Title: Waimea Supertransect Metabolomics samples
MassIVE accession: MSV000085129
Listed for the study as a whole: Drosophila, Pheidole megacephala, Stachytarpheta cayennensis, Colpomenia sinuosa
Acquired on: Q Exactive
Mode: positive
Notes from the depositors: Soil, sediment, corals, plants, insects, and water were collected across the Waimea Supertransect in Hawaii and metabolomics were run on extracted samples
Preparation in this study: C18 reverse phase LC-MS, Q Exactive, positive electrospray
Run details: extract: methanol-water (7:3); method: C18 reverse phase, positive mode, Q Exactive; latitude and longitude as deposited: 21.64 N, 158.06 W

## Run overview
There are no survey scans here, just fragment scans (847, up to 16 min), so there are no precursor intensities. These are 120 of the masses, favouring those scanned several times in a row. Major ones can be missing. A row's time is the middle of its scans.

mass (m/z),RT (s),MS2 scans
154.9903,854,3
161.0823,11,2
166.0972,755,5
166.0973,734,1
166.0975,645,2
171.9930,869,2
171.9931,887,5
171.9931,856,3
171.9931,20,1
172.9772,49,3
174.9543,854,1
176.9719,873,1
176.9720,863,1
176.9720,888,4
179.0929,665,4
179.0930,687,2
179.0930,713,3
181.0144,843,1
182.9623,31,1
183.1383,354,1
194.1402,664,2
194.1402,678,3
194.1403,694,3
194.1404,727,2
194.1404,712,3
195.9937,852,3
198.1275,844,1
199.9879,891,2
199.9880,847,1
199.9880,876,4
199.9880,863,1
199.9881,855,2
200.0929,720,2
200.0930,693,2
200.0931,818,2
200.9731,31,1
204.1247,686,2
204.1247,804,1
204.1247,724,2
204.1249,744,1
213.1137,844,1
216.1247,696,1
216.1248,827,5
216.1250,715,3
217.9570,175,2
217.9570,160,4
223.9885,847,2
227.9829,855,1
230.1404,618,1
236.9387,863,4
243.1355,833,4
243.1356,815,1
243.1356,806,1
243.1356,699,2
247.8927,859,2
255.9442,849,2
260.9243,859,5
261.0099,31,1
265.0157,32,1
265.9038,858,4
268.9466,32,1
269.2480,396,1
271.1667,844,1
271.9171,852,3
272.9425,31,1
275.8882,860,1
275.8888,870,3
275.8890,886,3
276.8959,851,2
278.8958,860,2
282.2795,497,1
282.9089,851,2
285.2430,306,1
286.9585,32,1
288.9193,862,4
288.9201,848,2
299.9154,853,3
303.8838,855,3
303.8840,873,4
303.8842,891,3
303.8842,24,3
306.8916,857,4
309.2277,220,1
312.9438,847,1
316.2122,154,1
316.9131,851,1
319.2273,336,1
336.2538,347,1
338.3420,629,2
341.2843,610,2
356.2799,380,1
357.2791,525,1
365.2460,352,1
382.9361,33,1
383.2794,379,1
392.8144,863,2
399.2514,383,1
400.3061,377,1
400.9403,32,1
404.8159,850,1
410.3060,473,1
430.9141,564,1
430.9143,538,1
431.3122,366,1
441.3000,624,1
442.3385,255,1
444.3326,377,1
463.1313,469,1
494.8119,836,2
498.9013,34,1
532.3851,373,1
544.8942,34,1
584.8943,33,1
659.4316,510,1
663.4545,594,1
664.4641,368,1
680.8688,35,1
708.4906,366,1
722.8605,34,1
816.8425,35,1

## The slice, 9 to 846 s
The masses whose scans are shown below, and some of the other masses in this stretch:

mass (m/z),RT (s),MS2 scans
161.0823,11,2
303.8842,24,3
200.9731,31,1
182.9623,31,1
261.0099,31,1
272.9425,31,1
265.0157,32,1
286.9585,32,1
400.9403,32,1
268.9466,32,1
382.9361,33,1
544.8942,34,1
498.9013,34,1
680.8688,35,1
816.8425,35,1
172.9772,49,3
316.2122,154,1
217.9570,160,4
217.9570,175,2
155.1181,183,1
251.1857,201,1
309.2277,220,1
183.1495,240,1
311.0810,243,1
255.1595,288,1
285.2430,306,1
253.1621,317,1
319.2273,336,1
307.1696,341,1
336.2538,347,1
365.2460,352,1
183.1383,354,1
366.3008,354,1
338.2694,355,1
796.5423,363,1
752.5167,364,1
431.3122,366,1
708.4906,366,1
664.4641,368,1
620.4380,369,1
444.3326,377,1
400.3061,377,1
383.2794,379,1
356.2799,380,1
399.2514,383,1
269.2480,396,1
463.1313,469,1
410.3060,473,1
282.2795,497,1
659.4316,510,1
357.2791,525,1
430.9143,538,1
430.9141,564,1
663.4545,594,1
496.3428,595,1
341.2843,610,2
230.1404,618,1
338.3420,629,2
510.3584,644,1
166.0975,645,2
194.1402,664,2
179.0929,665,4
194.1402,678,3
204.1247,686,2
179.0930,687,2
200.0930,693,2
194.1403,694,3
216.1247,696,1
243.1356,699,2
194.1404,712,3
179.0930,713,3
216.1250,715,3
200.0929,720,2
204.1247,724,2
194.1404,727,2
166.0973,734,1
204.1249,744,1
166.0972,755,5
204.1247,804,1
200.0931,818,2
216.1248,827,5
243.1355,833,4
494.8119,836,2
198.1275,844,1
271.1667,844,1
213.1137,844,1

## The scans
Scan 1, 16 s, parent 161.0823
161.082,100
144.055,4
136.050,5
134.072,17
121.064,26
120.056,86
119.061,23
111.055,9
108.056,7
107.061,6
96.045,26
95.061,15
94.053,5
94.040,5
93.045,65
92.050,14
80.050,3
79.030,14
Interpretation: Composition C8H9N4+; not identified further. Estimated probability 1.00.
Fragment ions: 161.082 precursor | 134.072 C7H8N3+ | 121.064 C6H7N3+• | 120.056 C6H6N3+ | 119.061 C7H7N2+ | 108.056 C5H6N3+ | 107.061 C6H7N2+ | 95.061 C5H7N2+ | 94.040 C4H4N3+ | 93.045 C5H5N2+ | 92.050 C6H6N+ | 80.050 C5H6N+ | 79.030 C4H3N2+

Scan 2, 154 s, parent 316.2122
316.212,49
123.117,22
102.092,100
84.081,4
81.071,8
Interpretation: C16H30NO5+; most likely C16H29NO5 as [M+H]+. No structure assigned. Estimated probability 0.91. Likely class: Fatty Acyls.
Fragment ions: 316.212 precursor | 123.117 C9H15+ | 102.092 C5H12NO+ | 84.081 C5H10N+ | 81.071 C6H9+
Ranked candidates for C16H29NO5 [M+H]+: COC(=O)CCC(=O)OCCN1C(C)(C)CC(O)CC1(C)C 11% | CC1(C)CC(OC(=O)CCCC(=O)O)CC(C)(C)N1CCO (in silico) 3% | COC(=O)CCC(=O)OC1CC(C)(C)N(CCO)C(C)(C)C1 (in silico) 3% | none of these 83%

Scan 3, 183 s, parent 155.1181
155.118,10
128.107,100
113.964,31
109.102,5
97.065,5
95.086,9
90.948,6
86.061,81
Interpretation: C8H15N2O+; most likely C8H14N2O as [M+H]+. No structure assigned. Estimated probability 0.90.
Fragment ions: 155.118 precursor | 128.107 C7H14NO+ | 97.065 C6H9O+ | 95.086 C7H11+ | 86.061 C4H8NO+
Ranked candidates for C8H14N2O [M+H]+: 4-propan-2-ylmorpholine-3-carbonitrile, CC(C)N1CCOCC1C#N 14% | 2-methyl-2-morpholin-4-ylpropanenitrile, CC(C)(C#N)N1CCOCC1 3% | none of these 83%

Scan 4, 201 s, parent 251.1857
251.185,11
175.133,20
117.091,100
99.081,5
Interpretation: C12H27O5+; most likely C12H26O5 as [M+H]+. No structure assigned. Estimated probability 0.99. Likely class: Organooxygen compounds.
Fragment ions: 251.185 precursor | 175.133 C9H19O3+ | 117.091 C6H13O2+ | 99.081 C6H11O+
Ranked candidates for C12H26O5 [M+H]+: CC(O)COCC(C)OC(C)COCC(C)O 29% | Tetrapropylene glycol, CC(O)COC(C)COC(C)COC(C)CO 18% | CC(O)COC(C)COCC(C)OCC(C)O 17% | 1-[2-[2-(2-hydroxypropoxy)propoxy]propoxy]propan-2-ol, CC(O)COCC(C)OCC(C)OCC(C)O 9% | 3-[3-[3-(3-hydroxypropoxy)propoxy]propoxy]propan-1-ol, OCCCOCCCOCCCOCCCO 9% | none of these 18%

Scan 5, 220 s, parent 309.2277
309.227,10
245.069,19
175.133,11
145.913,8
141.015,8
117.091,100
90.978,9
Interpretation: C15H33O6+; most likely C15H32O6 as [M+H]+. No structure assigned. Estimated probability 0.94. Likely class: Organooxygen compounds.
Fragment ions: 309.227 precursor | 175.133 C9H19O3+ | 117.091 C6H13O2+
Ranked candidates for C15H32O6 [M+H]+: PPG (5), CC(O)COC(C)COC(C)COC(C)COC(C)CO 19% | OCCCOCCCOCCCOCCCOCCCO 10% | CC(O)COCC(C)OC(C)COCC(C)OC(C)CO 8% | CC(O)COC(C)COCC(C)OCC(C)OCC(C)O 5% | CC(O)COCC(C)OCC(C)OCC(C)OCC(C)O (in silico) 3% | none of these 55%

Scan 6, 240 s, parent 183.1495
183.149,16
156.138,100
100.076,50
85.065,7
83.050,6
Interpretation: Composition C10H19N2O+; not identified further. Estimated probability 0.99.
Fragment ions: 183.149 precursor | 156.138 C9H18NO+ | 100.076 C5H10NO+ | 85.065 C5H9O+ | 83.050 C5H7O+

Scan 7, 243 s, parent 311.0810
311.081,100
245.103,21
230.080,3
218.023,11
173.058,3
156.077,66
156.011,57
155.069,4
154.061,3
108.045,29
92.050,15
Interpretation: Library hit: Sulfadimethoxine; C12H14N4O4S; [M+H]+; O(C)c1cc(NS(=O)(=O)c2ccc(N)cc2)nc(OC)n1. Compound class: Benzene and substituted derivatives.
Fragment ions: 311.081 precursor | 245.103 C12H13N4O2+ | 218.023 C6H8N3O4S+ | 156.077 C6H10N3O2+ | 156.011 C6H6NO2S+ | 154.061 C6H8N3O2+ | 108.045 C6H6NO+ | 92.050 C6H6N+

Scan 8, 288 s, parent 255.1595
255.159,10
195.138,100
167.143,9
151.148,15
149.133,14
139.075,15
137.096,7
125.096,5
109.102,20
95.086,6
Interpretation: C14H23O4+; most likely C14H22O4 as [M+H]+. No structure assigned. Estimated probability 0.91.
Fragment ions: 255.159 precursor | 195.138 C12H19O2+ | 167.143 C11H19O+ | 151.148 C11H19+ | 149.133 C11H17+ | 139.075 C8H11O2+ | 137.096 C9H13O+ | 125.096 C8H13O+ | 109.102 C8H13+ | 95.086 C7H11+

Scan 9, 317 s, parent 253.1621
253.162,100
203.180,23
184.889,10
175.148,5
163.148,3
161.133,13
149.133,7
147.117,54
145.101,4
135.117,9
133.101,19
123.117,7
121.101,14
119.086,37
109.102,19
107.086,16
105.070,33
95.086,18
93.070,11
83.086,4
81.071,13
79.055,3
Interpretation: Tentative composition C15H25OS+. Estimated probability 0.58.
Fragment ions: 253.162 precursor | 203.180 C15H23+ | 175.148 C13H19+ | 163.148 C12H19+ | 161.133 C12H17+ | 149.133 C11H17+ | 147.117 C11H15+ | 145.101 C11H13+ | 135.117 C10H15+ | 133.101 C10H13+ | 123.117 C9H15+ | 121.101 C9H13+ | 119.086 C9H11+ | 109.102 C8H13+ | 107.086 C8H11+ | 105.070 C8H9+ | 95.086 C7H11+ | 93.070 C7H9+ | 83.086 C6H11+ | 81.071 C6H9+ | 79.055 C6H7+

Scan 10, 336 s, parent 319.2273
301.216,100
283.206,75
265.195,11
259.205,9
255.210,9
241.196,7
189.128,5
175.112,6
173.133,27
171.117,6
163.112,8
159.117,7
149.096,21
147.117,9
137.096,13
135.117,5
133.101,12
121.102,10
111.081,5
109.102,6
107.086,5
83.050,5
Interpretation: Composition C20H31O3+; not identified further. Estimated probability 1.00.
Fragment ions: 301.216 C20H29O2+ | 283.206 C20H27O+ | 265.195 C20H25+ | 259.205 C18H27O+ | 241.196 C18H25+ | 189.128 C13H17O+ | 175.112 C12H15O+ | 173.133 C13H17+ | 171.117 C13H15+ | 163.112 C11H15O+ | 159.117 C12H15+ | 149.096 C10H13O+ | 147.117 C11H15+ | 137.096 C9H13O+ | 135.117 C10H15+ | 133.101 C10H13+ | 121.102 C9H13+ | 111.081 C7H11O+ | 109.102 C8H13+ | 107.086 C8H11+ | 83.050 C5H7O+

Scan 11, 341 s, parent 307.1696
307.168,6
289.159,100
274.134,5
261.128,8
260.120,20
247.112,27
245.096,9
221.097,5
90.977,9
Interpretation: Composition C21H23O2+; not identified further. Estimated probability 0.97.
Fragment ions: 307.168 precursor | 289.159 C21H21O+ | 261.128 C19H17O+ | 260.120 C19H16O+• | 247.112 C18H15O+ | 245.096 C18H13O+ | 221.097 C16H13O+

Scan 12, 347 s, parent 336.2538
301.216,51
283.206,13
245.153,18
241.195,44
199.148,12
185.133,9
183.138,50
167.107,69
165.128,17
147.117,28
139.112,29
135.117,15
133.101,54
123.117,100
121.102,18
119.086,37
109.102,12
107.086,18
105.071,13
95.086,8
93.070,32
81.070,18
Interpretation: Composition C20H34NO3+; not identified further. Estimated probability 1.00.
Fragment ions: 301.216 C20H29O2+ | 283.206 C20H27O+ | 241.195 C18H25+ | 183.138 C11H19O2+ | 167.107 C10H15O2+ | 165.128 C11H17O+ | 147.117 C11H15+ | 139.112 C9H15O+ | 135.117 C10H15+ | 133.101 C10H13+ | 123.117 C9H15+ | 121.102 C9H13+ | 119.086 C9H11+ | 109.102 C8H13+ | 107.086 C8H11+ | 105.071 C8H9+ | 95.086 C7H11+ | 93.070 C7H9+ | 81.070 C6H9+

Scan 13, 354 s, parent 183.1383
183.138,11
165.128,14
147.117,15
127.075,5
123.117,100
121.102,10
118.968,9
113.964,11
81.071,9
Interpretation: Composition C11H19O2+; not identified further. Estimated probability 1.00.
Fragment ions: 183.138 precursor | 165.128 C11H17O+ | 147.117 C11H15+ | 127.075 C7H11O2+ | 123.117 C9H15+ | 121.102 C9H13+ | 81.071 C6H9+

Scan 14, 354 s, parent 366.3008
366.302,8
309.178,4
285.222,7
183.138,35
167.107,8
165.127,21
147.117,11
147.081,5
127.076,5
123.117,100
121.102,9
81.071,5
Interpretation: Tentative composition C22H40NO3+. Estimated probability 0.90.
Fragment ions: 366.302 precursor | 285.222 C20H29O+ | 183.138 C11H19O2+ | 167.107 C10H15O2+ | 165.127 C11H17O+ | 147.117 C11H15+ | 147.081 C10H11O+ | 127.076 C7H11O2+ | 123.117 C9H15+ | 121.102 C9H13+ | 81.071 C6H9+

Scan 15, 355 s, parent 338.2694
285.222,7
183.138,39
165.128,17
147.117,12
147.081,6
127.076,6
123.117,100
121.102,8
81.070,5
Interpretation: Composition C20H36NO3+; not identified further. Estimated probability 0.99.
Fragment ions: 285.222 C20H29O+ | 183.138 C11H19O2+ | 165.128 C11H17O+ | 147.117 C11H15+ | 147.081 C10H11O+ | 127.076 C7H11O2+ | 123.117 C9H15+ | 121.102 C9H13+ | 81.070 C6H9+

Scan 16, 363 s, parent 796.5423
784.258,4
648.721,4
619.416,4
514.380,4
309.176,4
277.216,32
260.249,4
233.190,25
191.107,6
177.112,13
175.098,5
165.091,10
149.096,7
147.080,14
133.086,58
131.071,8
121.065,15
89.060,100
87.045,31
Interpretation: C40H78NO14+; most likely C40H74O14 as [M+NH4]+. No structure assigned. Estimated probability 0.94. Likely class: Benzene and substituted derivatives.
Fragment ions: 277.216 C18H29O2+ | 233.190 C16H25O+ | 191.107 C12H15O2+ | 177.112 C8H17O4+ | 175.098 C8H15O4+ | 165.091 C10H13O2+ | 149.096 C10H13O+ | 147.080 C10H11O+ | 133.086 C6H13O3+ | 131.071 C6H11O3+ | 121.065 C8H9O+ | 89.060 C4H9O2+ | 87.045 C4H7O2+
Ranked candidates for C40H74O14 [M+NH4]+: Triton X-100.13, CC(C)(C)CC(C)(C)c1ccc(OCCOCCOCCOCCOCCOCCOCCOCCOCCOCCOCCOCCOCCO)cc1 48% | CCCCCCCCc1ccc(OCCOCCOCCOCCOCCOCCOCCOCCOCCOCCOCCOCCOCCO)cc1 15% | none of these 37%

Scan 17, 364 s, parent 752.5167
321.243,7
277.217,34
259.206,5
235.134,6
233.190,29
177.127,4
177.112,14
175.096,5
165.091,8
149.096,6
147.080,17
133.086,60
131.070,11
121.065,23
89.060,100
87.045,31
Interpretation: C38H74NO13+; most likely C38H70O13 as [M+NH4]+. No structure assigned. Estimated probability 0.95.
Fragment ions: 321.243 C20H33O3+ | 277.217 C18H29O2+ | 259.206 C18H27O+ | 235.134 C14H19O3+ | 233.190 C16H25O+ | 177.112 C8H17O4+ | 175.096 C8H15O4+ | 165.091 C10H13O2+ | 149.096 C10H13O+ | 147.080 C10H11O+ | 133.086 C6H13O3+ | 131.070 C6H11O3+ | 121.065 C8H9O+ | 89.060 C4H9O2+ | 87.045 C4H7O2+
Ranked candidates for C38H70O13 [M+NH4]+: CC(C)(C)CC(C)(C)c1ccc(OCCOCCOCCOCCOCCOCCOCCOCCOCCOCCOCCOCCO)cc1 48% | CCCCCCCCc1ccc(OCCOCCOCCOCCOCCOCCOCCOCCOCCOCCOCCOCCO)cc1 12% | none of these 40%

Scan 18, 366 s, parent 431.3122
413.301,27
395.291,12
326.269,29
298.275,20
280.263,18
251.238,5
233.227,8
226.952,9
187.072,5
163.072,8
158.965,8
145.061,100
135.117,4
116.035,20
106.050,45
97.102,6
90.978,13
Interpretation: C22H43N2O6+; most likely C22H42N2O6 as [M+H]+. No structure assigned. Estimated probability 1.00. Likely class: Carboxylic acids and derivatives.
Fragment ions: 413.301 C22H41N2O5+ | 395.291 C22H39N2O4+ | 326.269 C19H36NO3+ | 298.275 C18H36NO2+ | 280.263 C18H34NO+ | 251.238 C17H31O+ | 233.227 C17H29+ | 187.072 C7H11N2O4+ | 163.072 C5H11N2O4+ | 145.061 C5H9N2O3+ | 135.117 C10H15+ | 116.035 C4H6NO3+ | 106.050 C3H8NO3+ | 97.102 C7H13+

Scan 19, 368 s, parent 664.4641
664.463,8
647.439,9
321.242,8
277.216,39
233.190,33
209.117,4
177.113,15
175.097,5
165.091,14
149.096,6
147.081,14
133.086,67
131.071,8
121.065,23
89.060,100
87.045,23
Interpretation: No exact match. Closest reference: Nonoxynol-9, CCCCCCCCCc1ccc(OCCOCCOCCOCCOCCOCCOCCOCCOCCO)cc1 ([M+NH4]+ 634.4525), shifted by +30.0106 (+CH2O). Formula C34H62O11, [M+NH4]+. The link is tentative.
Fragment ions: 664.463 precursor | 647.439 C34H63O11+ | 321.242 C20H33O3+ | 277.216 C18H29O2+ | 209.117 C12H17O3+ | 177.113 C8H17O4+ | 175.097 C8H15O4+ | 165.091 C10H13O2+ | 149.096 C10H13O+ | 147.081 C10H11O+ | 133.086 C6H13O3+ | 131.071 C6H11O3+ | 121.065 C8H9O+ | 89.060 C4H9O2+ | 87.045 C4H7O2+

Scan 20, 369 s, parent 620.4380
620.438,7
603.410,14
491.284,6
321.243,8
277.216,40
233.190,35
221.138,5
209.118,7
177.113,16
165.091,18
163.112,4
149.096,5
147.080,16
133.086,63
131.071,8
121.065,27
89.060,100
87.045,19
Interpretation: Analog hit: Nonoxynol-9 | CCCCCCCCCc1ccc(OCCOCCOCCOCCOCCOCCOCCOCCOCCO)cc1 | [M+NH4]+ | delta -14.0157 | -CH2. So [M+NH4]+ of C32H58O10. Probably one CH2 fewer (demethylated form or lower homolog); the site is not known. The link is tentative.
Fragment ions: 620.438 precursor | 603.410 C32H59O10+ | 491.284 C24H43O10+ | 321.243 C20H33O3+ | 277.216 C18H29O2+ | 233.190 C16H25O+ | 221.138 C10H21O5+ | 209.118 C12H17O3+ | 177.113 C8H17O4+ | 165.091 C10H13O2+ | 163.112 C11H15O+ | 149.096 C10H13O+ | 147.080 C10H11O+ | 133.086 C6H13O3+ | 131.071 C6H11O3+ | 121.065 C8H9O+ | 89.060 C4H9O2+ | 87.045 C4H7O2+

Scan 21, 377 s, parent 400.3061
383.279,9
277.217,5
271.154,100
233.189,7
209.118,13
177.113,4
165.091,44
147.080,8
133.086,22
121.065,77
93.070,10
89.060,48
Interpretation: Composition C22H42NO5+; not identified further. Estimated probability 1.00. Likely class: Benzene and substituted derivatives.
Fragment ions: 383.279 C22H39O5+ | 271.154 C14H23O5+ | 209.118 C12H17O3+ | 165.091 C10H13O2+ | 147.080 C10H11O+ | 121.065 C8H9O+ | 93.070 C7H9+

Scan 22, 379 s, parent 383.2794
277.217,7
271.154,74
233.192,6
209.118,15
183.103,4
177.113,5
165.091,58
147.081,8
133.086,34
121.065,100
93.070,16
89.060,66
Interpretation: Likely Triton X-45(n=4), CC(C)(C)CC(C)(C)c1ccc(OCCOCCOCCOCCO)cc1 (C22H38O5, [M+H]+). Estimated probability 0.76. Likely class: Benzene and substituted derivatives.
Fragment ions: 277.217 C18H29O2+ | 271.154 C14H23O5+ | 233.192 C16H25O+ | 209.118 C12H17O3+ | 183.103 C10H15O3+ | 165.091 C10H13O2+ | 147.081 C10H11O+ | 121.065 C8H9O+ | 93.070 C7H9+
Ranked candidates for C22H38O5 [M+H]+: Triton X-45(n=4), CC(C)(C)CC(C)(C)c1ccc(OCCOCCOCCOCCO)cc1 76% | none of these 24%

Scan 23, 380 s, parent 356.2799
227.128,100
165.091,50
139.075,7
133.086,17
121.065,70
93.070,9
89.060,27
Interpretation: Composition C20H38NO4+; not identified further. Estimated probability 1.00. Likely class: Benzene and substituted derivatives.
Fragment ions: 227.128 C12H19O4+ | 165.091 C10H13O2+ | 139.075 C8H11O2+ | 121.065 C8H9O+ | 93.070 C7H9+

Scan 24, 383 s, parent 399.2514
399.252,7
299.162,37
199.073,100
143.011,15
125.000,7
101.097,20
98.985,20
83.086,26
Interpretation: Level 2: Tri(butoxyethyl)phosphate | C18H39O7P | [M+H]+ | CCCCOCCOP(=O)(OCCOCCCC)OCCOCCCC. (Organic acids and derivatives > Organic phosphoric acids and derivatives).
Fragment ions: 399.252 precursor | 299.162 C12H28O6P+ | 199.073 C6H16O5P+ | 143.011 C2H8O5P+ | 125.000 C2H6O4P+ | 101.097 C6H13O+ | 98.985 H4O4P+ | 83.086 C6H11+

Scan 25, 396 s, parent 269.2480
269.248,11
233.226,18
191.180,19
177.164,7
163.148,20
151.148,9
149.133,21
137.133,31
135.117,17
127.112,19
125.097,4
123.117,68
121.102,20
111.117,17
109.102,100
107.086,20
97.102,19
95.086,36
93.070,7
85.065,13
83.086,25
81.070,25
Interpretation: C17H33O2+; most likely C17H32O2 as [M+H]+. No structure assigned. Estimated probability 0.83.
Fragment ions: 269.248 precursor | 233.226 C17H29+ | 191.180 C14H23+ | 151.148 C11H19+ | 137.133 C10H17+ | 135.117 C10H15+ | 127.112 C8H15O+ | 125.097 C8H13O+ | 123.117 C9H15+ | 121.102 C9H13+ | 111.117 C8H15+ | 109.102 C8H13+ | 107.086 C8H11+ | 97.102 C7H13+ | 95.086 C7H11+ | 93.070 C7H9+ | 85.065 C5H9O+ | 83.086 C6H11+ | 81.070 C6H9+

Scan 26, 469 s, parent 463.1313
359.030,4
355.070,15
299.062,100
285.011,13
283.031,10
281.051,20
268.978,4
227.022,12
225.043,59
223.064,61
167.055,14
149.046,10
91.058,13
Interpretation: [M+H-2H2O]+ of C23H25F3N2O5S; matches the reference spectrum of CC1CN(c2ccc(OC(F)(F)F)cc2)CC(C)N1S(=O)(=O)c1cccc2c1CC(C(=O)O)C2.
Fragment ions: 359.030 C17H9F2N2O3S+ | 355.070 C19H10F3N2O2+ | 299.062 C16H13NO3S+• | 281.051 C16H11NO2S+• | 167.055 C6H12FO2S+ | 91.058 C4H11S+

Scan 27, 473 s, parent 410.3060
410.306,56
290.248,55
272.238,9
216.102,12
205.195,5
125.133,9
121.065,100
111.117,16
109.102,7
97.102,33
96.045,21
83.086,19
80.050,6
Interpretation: Composition C27H40NO2+; not identified further. Estimated probability 0.91.
Fragment ions: 410.306 precursor | 290.248 C19H32NO+ | 272.238 C19H30N+ | 216.102 C13H14NO2+ | 125.133 C9H17+ | 121.065 C8H9O+ | 111.117 C8H15+ | 109.102 C8H13+ | 97.102 C7H13+ | 96.045 C5H6NO+ | 83.086 C6H11+ | 80.050 C5H6N+

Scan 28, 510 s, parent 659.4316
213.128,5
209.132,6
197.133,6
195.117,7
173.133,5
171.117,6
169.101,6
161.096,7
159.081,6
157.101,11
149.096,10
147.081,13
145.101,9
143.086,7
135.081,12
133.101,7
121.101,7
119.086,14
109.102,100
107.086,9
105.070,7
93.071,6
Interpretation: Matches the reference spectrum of Fucoxanthin. Formula C42H58O6, ion [M+H]+, structure CC(=O)OC1CC(C)(C)C(=C=CC(C)=CC=CC(C)=CC=CC=C(C)C=CC=C(C)C(=O)CC23OC2(C)CC(O)CC3(C)C)C(C)(O)C1. Class: Prenol lipids.
Fragment ions: 213.128 C15H17O+ | 209.132 C16H17+ | 197.133 C15H17+ | 195.117 C15H15+ | 173.133 C13H17+ | 171.117 C13H15+ | 169.101 C13H13+ | 161.096 C11H13O+ | 159.081 C11H11O+ | 157.101 C12H13+ | 149.096 C10H13O+ | 147.081 C10H11O+ | 145.101 C11H13+ | 143.086 C11H11+ | 135.081 C9H11O+ | 133.101 C10H13+ | 121.101 C9H13+ | 119.086 C9H11+ | 109.102 C8H13+ | 107.086 C8H11+ | 105.070 C8H9+ | 93.071 C7H9+

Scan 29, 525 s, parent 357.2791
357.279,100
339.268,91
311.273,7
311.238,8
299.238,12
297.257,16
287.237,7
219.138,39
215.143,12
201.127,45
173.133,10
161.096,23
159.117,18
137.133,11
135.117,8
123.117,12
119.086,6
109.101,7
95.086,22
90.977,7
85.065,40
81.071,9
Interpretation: Composition C24H37O2+; not identified further. Estimated probability 1.00.
Fragment ions: 357.279 precursor | 339.268 C24H35O+ | 311.238 C22H31O+ | 299.238 C21H31O+ | 287.237 C20H31O+ | 219.138 C14H19O2+ | 215.143 C15H19O+ | 201.127 C14H17O+ | 173.133 C13H17+ | 161.096 C11H13O+ | 159.117 C12H15+ | 137.133 C10H17+ | 135.117 C10H15+ | 123.117 C9H15+ | 119.086 C9H11+ | 109.101 C8H13+ | 95.086 C7H11+ | 85.065 C5H9O+ | 81.071 C6H9+

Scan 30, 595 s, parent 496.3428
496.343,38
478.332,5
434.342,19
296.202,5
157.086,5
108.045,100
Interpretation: Tentative composition C31H46NO4+. Estimated probability 0.51.
Fragment ions: 496.343 precursor | 478.332 C31H44NO3+ | 434.342 C30H44NO+ | 296.202 C20H26NO+ | 157.086 C8H13O3+ | 108.045 C6H6NO+
Ranked candidates for C31H45NO4 [M+H]+: CCC(=CC=CC=CC=CC(CC)CCCCC(=O)c1ccc[nH]1)C1OC(C(C)C(=O)O)CCC1C 14% | none of these 86%

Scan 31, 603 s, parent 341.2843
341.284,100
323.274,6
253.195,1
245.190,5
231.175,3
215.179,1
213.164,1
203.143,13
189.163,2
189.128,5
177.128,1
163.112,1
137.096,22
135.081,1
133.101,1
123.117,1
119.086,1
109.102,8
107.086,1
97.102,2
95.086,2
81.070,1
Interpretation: Tentative composition C24H37O+. Estimated probability 0.74.
Fragment ions: 341.284 precursor | 323.274 C24H35+ | 253.195 C19H25+ | 245.190 C17H25O+ | 231.175 C16H23O+ | 215.179 C16H23+ | 213.164 C16H21+ | 203.143 C14H19O+ | 189.128 C13H17O+ | 177.128 C12H17O+ | 163.112 C11H15O+ | 137.096 C9H13O+ | 135.081 C9H11O+ | 133.101 C10H13+ | 123.117 C9H15+ | 119.086 C9H11+ | 109.102 C8H13+ | 107.086 C8H11+ | 97.102 C7H13+ | 95.086 C7H11+ | 81.070 C6H9+
Ranked candidates for C24H36O [M+H]+: CC(=O)C1=CCC2(C)C3CCC4C(C)(C)CCCC4(C)C3=CCC12C (in silico) 6% | CC1=CC2C3C(C)(C)C3(C)C(C)C(C)C2(C)C2C=C(C)C(=O)C2(C)C1 5% | CC1(C)CCCC2(C)C3CCC4(C)C5COCC5=CCC4C3=CCC12 (in silico) 3% | none of these 86%

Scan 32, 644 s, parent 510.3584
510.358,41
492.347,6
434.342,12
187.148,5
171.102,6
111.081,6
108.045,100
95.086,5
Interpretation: Tentative composition C32H48NO4+. Estimated probability 0.80.
Fragment ions: 510.358 precursor | 492.347 C32H46NO3+ | 434.342 C30H44NO+ | 187.148 C14H19+ | 171.102 C9H15O3+ | 111.081 C7H11O+ | 108.045 C6H6NO+ | 95.086 C7H11+

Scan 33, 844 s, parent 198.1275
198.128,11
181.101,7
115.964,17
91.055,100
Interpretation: Composition C14H16N+; not identified further. Estimated probability 1.00. Likely class: Benzene and substituted derivatives.
Fragment ions: 198.128 precursor | 181.101 C14H13+ | 91.055 C7H7+

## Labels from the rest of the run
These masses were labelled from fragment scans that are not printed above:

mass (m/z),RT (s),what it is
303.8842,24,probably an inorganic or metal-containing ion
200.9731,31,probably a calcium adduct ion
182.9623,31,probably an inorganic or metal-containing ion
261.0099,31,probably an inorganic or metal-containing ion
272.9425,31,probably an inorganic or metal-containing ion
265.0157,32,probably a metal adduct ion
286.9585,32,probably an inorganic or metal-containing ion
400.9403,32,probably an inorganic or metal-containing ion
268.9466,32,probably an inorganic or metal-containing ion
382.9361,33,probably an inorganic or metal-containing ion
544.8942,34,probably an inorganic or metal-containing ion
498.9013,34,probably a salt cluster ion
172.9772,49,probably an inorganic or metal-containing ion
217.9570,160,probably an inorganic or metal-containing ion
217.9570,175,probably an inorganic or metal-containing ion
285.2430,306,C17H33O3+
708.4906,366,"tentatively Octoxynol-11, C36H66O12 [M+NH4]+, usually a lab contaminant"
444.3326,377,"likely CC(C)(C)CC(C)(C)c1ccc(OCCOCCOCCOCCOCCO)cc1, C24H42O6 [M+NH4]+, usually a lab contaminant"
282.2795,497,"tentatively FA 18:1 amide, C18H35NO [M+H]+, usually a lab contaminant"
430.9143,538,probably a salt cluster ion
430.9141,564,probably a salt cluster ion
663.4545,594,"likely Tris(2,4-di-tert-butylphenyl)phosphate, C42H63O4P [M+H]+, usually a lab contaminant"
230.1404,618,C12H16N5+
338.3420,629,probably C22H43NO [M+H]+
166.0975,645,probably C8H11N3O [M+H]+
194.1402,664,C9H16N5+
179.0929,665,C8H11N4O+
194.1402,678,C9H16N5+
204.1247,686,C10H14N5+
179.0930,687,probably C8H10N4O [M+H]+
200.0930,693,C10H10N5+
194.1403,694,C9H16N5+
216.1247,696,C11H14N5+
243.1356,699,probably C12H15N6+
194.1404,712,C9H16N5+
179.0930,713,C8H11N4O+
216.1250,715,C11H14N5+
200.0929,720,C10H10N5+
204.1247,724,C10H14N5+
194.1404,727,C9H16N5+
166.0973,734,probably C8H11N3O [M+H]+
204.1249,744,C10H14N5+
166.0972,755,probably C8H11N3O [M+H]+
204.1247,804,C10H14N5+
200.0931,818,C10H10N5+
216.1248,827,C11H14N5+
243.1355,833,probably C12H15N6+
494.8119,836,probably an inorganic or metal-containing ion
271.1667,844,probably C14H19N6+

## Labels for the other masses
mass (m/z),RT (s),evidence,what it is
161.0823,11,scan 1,C8H9N4+
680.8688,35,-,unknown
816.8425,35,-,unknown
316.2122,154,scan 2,probably C16H29NO5 [M+H]+
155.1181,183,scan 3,probably C8H14N2O [M+H]+
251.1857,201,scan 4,probably C12H26O5 [M+H]+
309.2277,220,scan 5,probably C15H32O6 [M+H]+
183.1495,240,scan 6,C10H19N2O+
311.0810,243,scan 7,"putatively Sulfadimethoxine, C12H14N4O4S [M+H]+, often an added standard"
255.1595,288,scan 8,probably C14H22O4 [M+H]+
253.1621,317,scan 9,tentatively C15H25OS+
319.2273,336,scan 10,C20H31O3+
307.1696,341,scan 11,C21H23O2+
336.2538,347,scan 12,C20H34NO3+
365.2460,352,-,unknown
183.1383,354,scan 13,C11H19O2+
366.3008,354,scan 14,tentatively C22H40NO3+
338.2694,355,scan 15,C20H36NO3+
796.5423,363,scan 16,"probably C40H74O14 [M+NH4]+, in a PEG-type series, so probably a contaminant"
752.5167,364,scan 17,"probably C38H70O13 [M+NH4]+, in a PEG-type series, so probably a contaminant"
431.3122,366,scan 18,probably C22H42N2O6 [M+H]+
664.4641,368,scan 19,"probably C34H62O11 [M+NH4]+, in a PEG-type series, so probably a contaminant"
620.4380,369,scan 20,"probably C32H58O10 [M+NH4]+, in a PEG-type series, so probably a contaminant"
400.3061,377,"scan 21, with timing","probably [M+NH4]+ of the molecule that gives 383.2794 (likely Triton X-45(n=4)), usually a lab contaminant"
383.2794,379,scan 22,"likely Triton X-45(n=4), C22H38O5 [M+H]+, usually a lab contaminant"
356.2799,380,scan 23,"C20H38NO4+, in a PEG-type series, so probably a contaminant"
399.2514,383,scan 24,"putatively Tri(butoxyethyl)phosphate, C18H39O7P [M+H]+, usually a lab contaminant"
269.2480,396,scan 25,probably C17H32O2 [M+H]+
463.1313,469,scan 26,"putatively CC1CN(c2ccc(OC(F)(F)F)cc2)CC(C)N1S(=O)(=O)c1cccc2c1CC(C(=O)O)C2, C23H25F3N2O5S [M+H-2H2O]+"
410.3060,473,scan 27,C27H40NO2+
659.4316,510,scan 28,"putatively Fucoxanthin, C42H58O6 [M+H]+"
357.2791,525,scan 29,C24H37O2+
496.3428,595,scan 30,tentatively C31H46NO4+
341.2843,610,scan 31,tentatively C24H37O+
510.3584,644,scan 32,tentatively C32H48NO4+
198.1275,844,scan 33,C14H16N+
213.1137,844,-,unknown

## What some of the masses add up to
- At 379 s, 2 masses probably come from one molecule, likely Triton X-45(n=4) (C22H38O5), usually a lab contaminant: 383.2794 [M+H]+ and 400.3061 [M+NH4]+.